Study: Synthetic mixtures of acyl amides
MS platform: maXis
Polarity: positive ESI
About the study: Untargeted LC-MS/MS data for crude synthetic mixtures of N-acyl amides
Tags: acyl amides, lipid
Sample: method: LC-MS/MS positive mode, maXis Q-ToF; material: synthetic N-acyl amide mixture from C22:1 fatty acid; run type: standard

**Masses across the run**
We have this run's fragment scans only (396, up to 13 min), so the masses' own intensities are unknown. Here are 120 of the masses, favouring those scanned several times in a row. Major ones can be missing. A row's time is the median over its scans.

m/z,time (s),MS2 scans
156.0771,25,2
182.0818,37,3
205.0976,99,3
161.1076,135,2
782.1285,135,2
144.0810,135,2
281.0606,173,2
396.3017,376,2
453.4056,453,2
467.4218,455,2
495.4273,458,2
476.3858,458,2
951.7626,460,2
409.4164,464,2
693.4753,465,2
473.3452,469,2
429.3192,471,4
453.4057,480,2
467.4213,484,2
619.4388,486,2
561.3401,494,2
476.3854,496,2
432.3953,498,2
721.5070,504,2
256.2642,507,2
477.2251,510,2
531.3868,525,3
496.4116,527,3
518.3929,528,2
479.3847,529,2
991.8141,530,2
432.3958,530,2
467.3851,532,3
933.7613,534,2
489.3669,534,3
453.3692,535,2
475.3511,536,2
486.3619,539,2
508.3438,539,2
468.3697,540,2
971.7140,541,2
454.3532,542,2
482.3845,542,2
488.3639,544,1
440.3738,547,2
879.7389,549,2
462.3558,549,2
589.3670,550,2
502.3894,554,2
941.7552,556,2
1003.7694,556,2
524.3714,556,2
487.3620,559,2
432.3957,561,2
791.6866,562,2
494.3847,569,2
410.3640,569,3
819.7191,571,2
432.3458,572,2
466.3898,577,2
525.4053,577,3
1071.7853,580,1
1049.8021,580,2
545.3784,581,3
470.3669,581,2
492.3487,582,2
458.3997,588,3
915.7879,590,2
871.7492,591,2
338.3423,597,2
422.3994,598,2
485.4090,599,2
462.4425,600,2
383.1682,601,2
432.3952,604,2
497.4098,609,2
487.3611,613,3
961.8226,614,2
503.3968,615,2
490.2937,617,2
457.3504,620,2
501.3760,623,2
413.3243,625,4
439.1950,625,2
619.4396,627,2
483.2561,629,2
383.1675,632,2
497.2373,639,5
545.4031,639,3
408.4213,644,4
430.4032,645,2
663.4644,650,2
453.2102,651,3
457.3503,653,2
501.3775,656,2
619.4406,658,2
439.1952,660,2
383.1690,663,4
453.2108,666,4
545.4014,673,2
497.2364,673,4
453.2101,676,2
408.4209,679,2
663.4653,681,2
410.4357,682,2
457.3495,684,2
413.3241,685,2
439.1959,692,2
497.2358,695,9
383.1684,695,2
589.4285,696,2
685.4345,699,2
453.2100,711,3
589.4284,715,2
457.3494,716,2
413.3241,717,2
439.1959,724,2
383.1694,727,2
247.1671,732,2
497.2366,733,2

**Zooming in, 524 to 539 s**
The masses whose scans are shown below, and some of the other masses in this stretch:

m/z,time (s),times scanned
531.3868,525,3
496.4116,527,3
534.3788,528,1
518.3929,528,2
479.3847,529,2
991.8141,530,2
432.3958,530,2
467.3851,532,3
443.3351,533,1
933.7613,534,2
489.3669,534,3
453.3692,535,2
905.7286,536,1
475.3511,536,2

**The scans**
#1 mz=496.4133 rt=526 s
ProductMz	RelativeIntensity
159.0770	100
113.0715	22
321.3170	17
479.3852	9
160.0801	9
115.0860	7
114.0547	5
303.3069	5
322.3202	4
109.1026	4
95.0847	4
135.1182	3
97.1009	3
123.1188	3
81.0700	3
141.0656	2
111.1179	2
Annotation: The ion is C28H54N3O4+. Class: Carboxylic acids and derivatives.
Fragment ions:
  113.0715 C5H9N2O+
  114.0547 C5H8NO2+
  115.0860 C5H11N2O+
  159.0770 C6H11N2O3+
  321.3170 C22H41O+
  479.3852 C28H51N2O4+ loss of NH3

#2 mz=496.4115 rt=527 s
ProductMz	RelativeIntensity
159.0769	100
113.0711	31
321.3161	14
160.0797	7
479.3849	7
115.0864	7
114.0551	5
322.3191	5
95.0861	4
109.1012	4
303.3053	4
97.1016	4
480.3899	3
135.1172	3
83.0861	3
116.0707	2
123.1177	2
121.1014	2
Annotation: The ion is C28H54N3O4+.
Fragment ions:
  113.0711 C5H9N2O+
  114.0551 C5H8NO2+
  115.0864 C5H11N2O+
  159.0769 C6H11N2O3+
  321.3161 C22H41O+
  479.3849 C28H51N2O4+ loss of NH3

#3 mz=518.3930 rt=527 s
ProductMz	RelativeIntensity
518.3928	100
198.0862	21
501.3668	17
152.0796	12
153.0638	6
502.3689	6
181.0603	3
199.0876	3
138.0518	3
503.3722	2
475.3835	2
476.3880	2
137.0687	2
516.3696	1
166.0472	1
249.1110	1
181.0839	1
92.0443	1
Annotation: Ion C28H53N3NaO4+, likely [M+Na]+ of C28H53N3O4; structure open.
Fragment ions:
  137.0687 C5H10N2NaO+
  152.0796 C5H11N3NaO+
  153.0638 C5H10N2NaO2+
  166.0472 C6H9NNaO3+
  181.0603 C8H9N2O3+
  181.0839 C8H14NaO3+
  501.3668 C28H50N2NaO4+ loss of NH3
  518.3928 precursor

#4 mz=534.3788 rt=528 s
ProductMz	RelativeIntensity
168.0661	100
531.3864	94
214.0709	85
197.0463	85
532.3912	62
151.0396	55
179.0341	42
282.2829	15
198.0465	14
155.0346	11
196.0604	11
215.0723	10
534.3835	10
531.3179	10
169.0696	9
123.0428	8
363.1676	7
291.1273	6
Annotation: The ion is C31H52NO6+.
Fragment ions:
  151.0396 C8H7O3+
  155.0346 C7H7O4+
  168.0661 C8H10NO3+
  179.0341 C9H7O4+
  196.0604 C9H10NO4+
  214.0709 C9H12NO5+
  534.3835 precursor

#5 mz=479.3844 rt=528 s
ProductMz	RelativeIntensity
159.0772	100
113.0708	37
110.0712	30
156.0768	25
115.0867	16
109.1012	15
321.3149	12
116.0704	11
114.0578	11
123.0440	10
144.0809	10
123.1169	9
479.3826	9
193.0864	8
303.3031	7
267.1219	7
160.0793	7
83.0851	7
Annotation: Tentative composition C28H51N2O4+. Class: Carboxylic acids and derivatives.
Fragment ions:
  83.0851 C6H11+
  109.1012 C8H13+
  113.0708 C5H9N2O+
  115.0867 C5H11N2O+
  116.0704 C5H10NO2+
  123.1169 C9H15+
  144.0809 C10H10N+
  159.0772 C6H11N2O3+
  193.0864 C11H13O3+
  321.3149 C22H41O+
  479.3826 precursor

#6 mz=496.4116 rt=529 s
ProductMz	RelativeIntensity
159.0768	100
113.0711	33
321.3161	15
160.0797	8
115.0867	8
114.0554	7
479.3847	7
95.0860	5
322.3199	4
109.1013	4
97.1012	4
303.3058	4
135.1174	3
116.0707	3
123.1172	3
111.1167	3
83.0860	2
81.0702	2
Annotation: Comes out with scan 3, and the two masses fit one molecule, C28H53N3O4, as [M+Na]+ there and [M+H]+ here. That would make the ion C28H54N3O4+.
Fragment ions:
  95.0860 C7H11+
  113.0711 C5H9N2O+
  114.0554 C5H8NO2+
  115.0867 C5H11N2O+
  159.0768 C6H11N2O3+
  321.3161 C22H41O+
  479.3847 C28H51N2O4+ loss of NH3

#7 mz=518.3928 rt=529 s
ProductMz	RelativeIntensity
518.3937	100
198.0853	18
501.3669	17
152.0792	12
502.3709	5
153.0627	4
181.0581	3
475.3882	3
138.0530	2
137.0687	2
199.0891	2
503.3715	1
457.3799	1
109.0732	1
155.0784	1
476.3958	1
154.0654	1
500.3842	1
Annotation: Ion C28H53N3NaO4+, likely [M+Na]+ of C28H53N3O4; structure open.
Fragment ions:
  109.0732 C4H10N2Na+
  137.0687 C5H10N2NaO+
  138.0530 C5H9NNaO2+
  152.0792 C5H11N3NaO+
  153.0627 C5H10N2NaO2+
  155.0784 C5H12N2NaO2+
  181.0581 C6H10N2NaO3+
  198.0853 C6H13N3NaO3+
  475.3882 C27H52N2NaO3+ loss of HNCO
  501.3669 C28H50N2NaO4+ loss of NH3
  518.3937 precursor

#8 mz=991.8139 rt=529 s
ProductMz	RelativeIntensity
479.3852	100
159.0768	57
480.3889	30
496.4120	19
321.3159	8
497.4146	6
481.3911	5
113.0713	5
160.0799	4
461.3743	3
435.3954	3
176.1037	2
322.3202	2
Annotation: Tentative composition C56H107N6O8+. Another ion of the same compound would help confirm this.
Fragment ions:
  113.0713 C5H9N2O+
  159.0768 C6H11N2O3+
  321.3159 C22H41O+
  496.4120 C28H54N3O4+

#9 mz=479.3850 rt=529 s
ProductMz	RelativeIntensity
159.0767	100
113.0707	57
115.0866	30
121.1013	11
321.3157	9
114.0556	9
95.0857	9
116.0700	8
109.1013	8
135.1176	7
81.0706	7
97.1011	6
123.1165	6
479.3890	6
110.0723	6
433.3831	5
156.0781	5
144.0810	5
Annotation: Tentative composition C28H51N2O4+. Class: Carboxylic acids and derivatives.
Fragment ions:
  81.0706 C6H9+
  95.0857 C7H11+
  97.1011 C7H13+
  109.1013 C8H13+
  113.0707 C5H9N2O+
  114.0556 C5H8NO2+
  115.0866 C5H11N2O+
  116.0700 C5H10NO2+
  121.1013 C9H13+
  123.1165 C9H15+
  135.1176 C10H15+
  144.0810 C10H10N+
  159.0767 C6H11N2O3+
  321.3157 C22H41O+
  479.3890 precursor

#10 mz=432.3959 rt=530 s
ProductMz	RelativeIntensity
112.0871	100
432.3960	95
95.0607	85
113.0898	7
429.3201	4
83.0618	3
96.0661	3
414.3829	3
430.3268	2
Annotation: Ion C27H50N3O+, likely [M+H]+ of C27H49N3O; structure open. Class: Fatty Acyls.
Candidates for C27H49N3O [M+H]+, with the chance of each:
  0.09 CCCCCCCCCCC=CCCCCCCCCCC(=O)NCCc1ncc[nH]1 (in silico)
  0.91 something else
Fragment ions:
  95.0607 C5H7N2+
  112.0871 C5H10N3+
  432.3960 precursor

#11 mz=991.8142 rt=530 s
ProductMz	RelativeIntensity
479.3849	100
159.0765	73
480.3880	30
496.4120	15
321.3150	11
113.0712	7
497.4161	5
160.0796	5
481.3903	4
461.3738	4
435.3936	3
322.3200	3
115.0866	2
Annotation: Ion C56H107N6O8+, likely [2M+H]+ of C28H53N3O4; structure open. Class: Carboxylic acids and derivatives. Another ion of the same compound would help confirm this.
Fragment ions:
  113.0712 C5H9N2O+
  159.0765 C6H11N2O3+
  321.3150 C22H41O+
  496.4120 C28H54N3O4+

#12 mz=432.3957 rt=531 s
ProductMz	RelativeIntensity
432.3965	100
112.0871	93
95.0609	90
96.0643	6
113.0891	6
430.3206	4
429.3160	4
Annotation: Ion C27H50N3O+, likely [M+H]+ of C27H49N3O; structure open. Class: Fatty Acyls.
Candidates for C27H49N3O [M+H]+, with the chance of each:
  0.09 CCCCCCCCCCC=CCCCCCCCCCC(=O)NCCc1ncc[nH]1 (in silico)
  0.91 something else
Fragment ions:
  95.0609 C5H7N2+
  112.0871 C5H10N3+
  432.3965 precursor

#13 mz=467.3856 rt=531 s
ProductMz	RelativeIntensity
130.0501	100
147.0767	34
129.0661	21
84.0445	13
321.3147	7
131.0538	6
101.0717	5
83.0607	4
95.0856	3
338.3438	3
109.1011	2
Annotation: The ion is C27H51N2O4+. Class: Carboxylic acids and derivatives.
Fragment ions:
  83.0607 C4H7N2+
  84.0445 C4H6NO+
  101.0717 C4H9N2O+
  129.0661 C5H9N2O2+
  130.0501 C5H8NO3+
  147.0767 C5H11N2O3+
  321.3147 C22H41O+

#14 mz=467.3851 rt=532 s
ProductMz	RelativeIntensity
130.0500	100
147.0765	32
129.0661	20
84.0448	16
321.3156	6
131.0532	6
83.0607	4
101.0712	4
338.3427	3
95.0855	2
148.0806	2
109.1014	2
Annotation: The ion is C27H51N2O4+. Class: Carboxylic acids and derivatives.
Fragment ions:
  83.0607 C4H7N2+
  84.0448 C4H6NO+
  101.0712 C4H9N2O+
  129.0661 C5H9N2O2+
  130.0500 C5H8NO3+
  147.0765 C5H11N2O3+
  321.3156 C22H41O+

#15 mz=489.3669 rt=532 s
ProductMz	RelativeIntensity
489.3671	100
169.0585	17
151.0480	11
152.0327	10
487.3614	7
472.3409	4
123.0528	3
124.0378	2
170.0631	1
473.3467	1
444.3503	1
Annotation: Ion C27H50N2NaO4+, likely [M+Na]+ of C27H50N2O4; structure open. Class: Carboxylic acids and derivatives.
Fragment ions:
  124.0378 C4H7NNaO2+
  151.0480 C5H8N2NaO2+
  152.0327 C5H7NNaO3+
  169.0585 C5H10N2NaO3+
  472.3409 C27H47NNaO4+ loss of NH3

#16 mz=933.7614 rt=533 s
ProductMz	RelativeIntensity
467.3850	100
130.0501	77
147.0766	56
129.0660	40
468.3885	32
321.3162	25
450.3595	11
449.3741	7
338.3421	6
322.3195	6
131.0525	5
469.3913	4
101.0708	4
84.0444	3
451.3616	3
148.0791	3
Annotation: Elutes with scan 15, and together they fit one molecule, C27H50N2O4, as [M+Na]+ there and [2M+H]+ here. That would make the ion C54H101N4O8+.
Fragment ions:
  101.0708 C4H9N2O+
  129.0660 C5H9N2O2+
  130.0501 C5H8NO3+
  147.0766 C5H11N2O3+
  321.3162 C22H41O+
  338.3421 C22H44NO+
  449.3741 C27H49N2O3+
  450.3595 C27H48NO4+
  467.3850 C27H51N2O4+

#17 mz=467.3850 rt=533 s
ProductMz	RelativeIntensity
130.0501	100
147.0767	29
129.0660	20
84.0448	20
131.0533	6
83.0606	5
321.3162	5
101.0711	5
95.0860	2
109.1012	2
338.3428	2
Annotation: Comes out with scan 15, and together they fit one molecule, C27H50N2O4, as [M+Na]+ there and [M+H]+ here. The ion is then C27H51N2O4+.
Fragment ions:
  83.0606 C4H7N2+
  84.0448 C4H6NO+
  101.0711 C4H9N2O+
  129.0660 C5H9N2O2+
  130.0501 C5H8NO3+
  147.0767 C5H11N2O3+
  321.3162 C22H41O+

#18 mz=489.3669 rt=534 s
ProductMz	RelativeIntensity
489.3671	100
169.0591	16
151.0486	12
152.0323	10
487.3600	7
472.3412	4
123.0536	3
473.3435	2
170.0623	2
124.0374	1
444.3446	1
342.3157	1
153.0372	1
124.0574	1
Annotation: Ion C27H50N2NaO4+, likely [M+Na]+ of C27H50N2O4; structure open. Class: Carboxylic acids and derivatives.
Fragment ions:
  124.0374 C4H7NNaO2+
  151.0486 C5H8N2NaO2+
  152.0323 C5H7NNaO3+
  169.0591 C5H10N2NaO3+
  342.3157 C24H40N+
  444.3446 C26H47NNaO3+ loss of CH3NO
  472.3412 C27H47NNaO4+ loss of NH3

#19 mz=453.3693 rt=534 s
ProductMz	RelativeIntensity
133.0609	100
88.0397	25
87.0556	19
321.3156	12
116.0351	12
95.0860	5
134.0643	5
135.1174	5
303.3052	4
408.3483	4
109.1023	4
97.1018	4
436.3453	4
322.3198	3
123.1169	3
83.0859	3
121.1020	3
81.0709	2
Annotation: The ion is C26H49N2O4+. Class: Carboxylic acids and derivatives.
Fragment ions:
  87.0556 C3H7N2O+
  88.0397 C3H6NO2+
  95.0860 C7H11+
  109.1023 C8H13+
  116.0351 C4H6NO3+
  133.0609 C4H9N2O3+
  135.1174 C10H15+
  303.3052 C22H39+
  321.3156 C22H41O+
  408.3483 C25H46NO3+ loss of CH3NO

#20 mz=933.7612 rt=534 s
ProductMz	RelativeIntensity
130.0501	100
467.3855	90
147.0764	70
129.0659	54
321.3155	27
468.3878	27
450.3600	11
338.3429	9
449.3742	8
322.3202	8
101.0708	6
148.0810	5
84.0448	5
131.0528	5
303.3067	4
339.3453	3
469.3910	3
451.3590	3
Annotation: Appears at about the same time as scan 15, and the two masses fit one molecule, C27H50N2O4, as [M+Na]+ there and [2M+H]+ here. The ion is then C54H101N4O8+.
Fragment ions:
  84.0448 C4H6NO+
  101.0708 C4H9N2O+
  129.0659 C5H9N2O2+
  130.0501 C5H8NO3+
  147.0764 C5H11N2O3+
  321.3155 C22H41O+
  338.3429 C22H44NO+
  449.3742 C27H49N2O3+
  450.3600 C27H48NO4+
  467.3855 C27H51N2O4+

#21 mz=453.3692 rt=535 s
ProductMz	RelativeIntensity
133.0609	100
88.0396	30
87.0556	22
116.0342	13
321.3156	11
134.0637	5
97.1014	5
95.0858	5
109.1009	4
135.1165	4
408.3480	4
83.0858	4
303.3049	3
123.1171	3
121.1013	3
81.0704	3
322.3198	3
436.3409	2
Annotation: The ion is C26H49N2O4+. Class: Carboxylic acids and derivatives.
Fragment ions:
  87.0556 C3H7N2O+
  88.0396 C3H6NO2+
  95.0858 C7H11+
  97.1014 C7H13+
  109.1009 C8H13+
  116.0342 C4H6NO3+
  133.0609 C4H9N2O3+
  321.3156 C22H41O+

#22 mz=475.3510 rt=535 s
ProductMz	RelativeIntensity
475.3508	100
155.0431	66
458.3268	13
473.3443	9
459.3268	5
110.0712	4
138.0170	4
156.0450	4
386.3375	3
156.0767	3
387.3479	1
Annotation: Ion C26H48N2NaO4+, likely [M+Na]+ of C26H48N2O4; structure open. Class: Carboxylic acids and derivatives.
Fragment ions:
  138.0170 C4H5NNaO3+
  155.0431 C4H8N2NaO3+
  458.3268 C26H45NNaO4+ loss of NH3

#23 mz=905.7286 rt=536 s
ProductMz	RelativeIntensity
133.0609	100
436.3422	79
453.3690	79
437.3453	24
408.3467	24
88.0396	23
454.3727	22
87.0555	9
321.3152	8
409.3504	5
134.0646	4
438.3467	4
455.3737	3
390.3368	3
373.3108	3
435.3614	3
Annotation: Comes out with scan 22, and the two masses fit one molecule, C26H48N2O4, as [M+Na]+ there and [2M+H]+ here. Going by this scan only: Possibly a dimer of the ion at 453.3690. Fragments with one fitting formula: 88.0396 C3H6NO2+, 87.0555 C3H7N2O+.

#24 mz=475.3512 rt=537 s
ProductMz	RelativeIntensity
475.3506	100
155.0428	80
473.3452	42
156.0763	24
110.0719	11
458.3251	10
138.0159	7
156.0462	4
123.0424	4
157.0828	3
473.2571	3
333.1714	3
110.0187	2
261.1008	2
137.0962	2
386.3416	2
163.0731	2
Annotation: Ion C26H48N2NaO4+, likely [M+Na]+ of C26H48N2O4; structure open. Class: Carboxylic acids and derivatives.
Fragment ions:
  138.0159 C4H5NNaO3+
  155.0428 C4H8N2NaO3+
  157.0828 C6H14NaO3+
  458.3251 C26H45NNaO4+ loss of NH3

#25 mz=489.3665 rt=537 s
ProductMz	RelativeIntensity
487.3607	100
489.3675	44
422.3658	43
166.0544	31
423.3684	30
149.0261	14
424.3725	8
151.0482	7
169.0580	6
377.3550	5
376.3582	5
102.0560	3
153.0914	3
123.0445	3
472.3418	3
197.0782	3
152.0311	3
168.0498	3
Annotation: The ion is C27H50N2NaO4+. A better scan would help confirm this.

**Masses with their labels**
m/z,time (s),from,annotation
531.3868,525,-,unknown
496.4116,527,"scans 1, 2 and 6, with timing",probably [M+H]+ of the molecule that gives 518.3929 (C28H53N3O4)
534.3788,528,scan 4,C31H52NO6+
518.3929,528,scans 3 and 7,probably C28H53N3O4 [M+Na]+
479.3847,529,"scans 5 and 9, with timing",probably [M+H-NH3]+ of the molecule that gives 991.8141 (C28H53N3O4)
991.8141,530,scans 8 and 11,probably C28H53N3O4 [2M+H]+
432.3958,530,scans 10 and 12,probably C27H49N3O [M+H]+
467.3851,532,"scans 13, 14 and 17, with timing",probably [M+H]+ of the molecule that gives 489.3669 (C27H50N2O4)
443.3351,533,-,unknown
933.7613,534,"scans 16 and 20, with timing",probably [2M+H]+ of the molecule that gives 489.3669 (C27H50N2O4)
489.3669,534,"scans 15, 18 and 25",probably C27H50N2O4 [M+Na]+
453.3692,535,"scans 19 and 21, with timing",probably [M+H]+ of the molecule that gives 475.3511 (C26H48N2O4)
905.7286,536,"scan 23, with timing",probably [2M+H]+ of the molecule that gives 475.3511 (C26H48N2O4)
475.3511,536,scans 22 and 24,probably C26H48N2O4 [M+Na]+

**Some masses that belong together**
- At 528 s, 2 masses probably come from one molecule, C28H53N3O4: 518.3929 [M+Na]+ and 496.4116 [M+H]+.
- At 530 s, 2 masses probably come from one molecule, C28H53N3O4: 991.8141 [2M+H]+ and 479.3847 [M+H-NH3]+.
- At 534 s, 3 masses probably come from one molecule, C27H50N2O4: 489.3669 [M+Na]+, 467.3851 [M+H]+ and 933.7613 [2M+H]+.
- At 536 s, 3 masses probably come from one molecule, C26H48N2O4: 475.3511 [M+Na]+, 453.3692 [M+H]+ and 905.7286 [2M+H]+.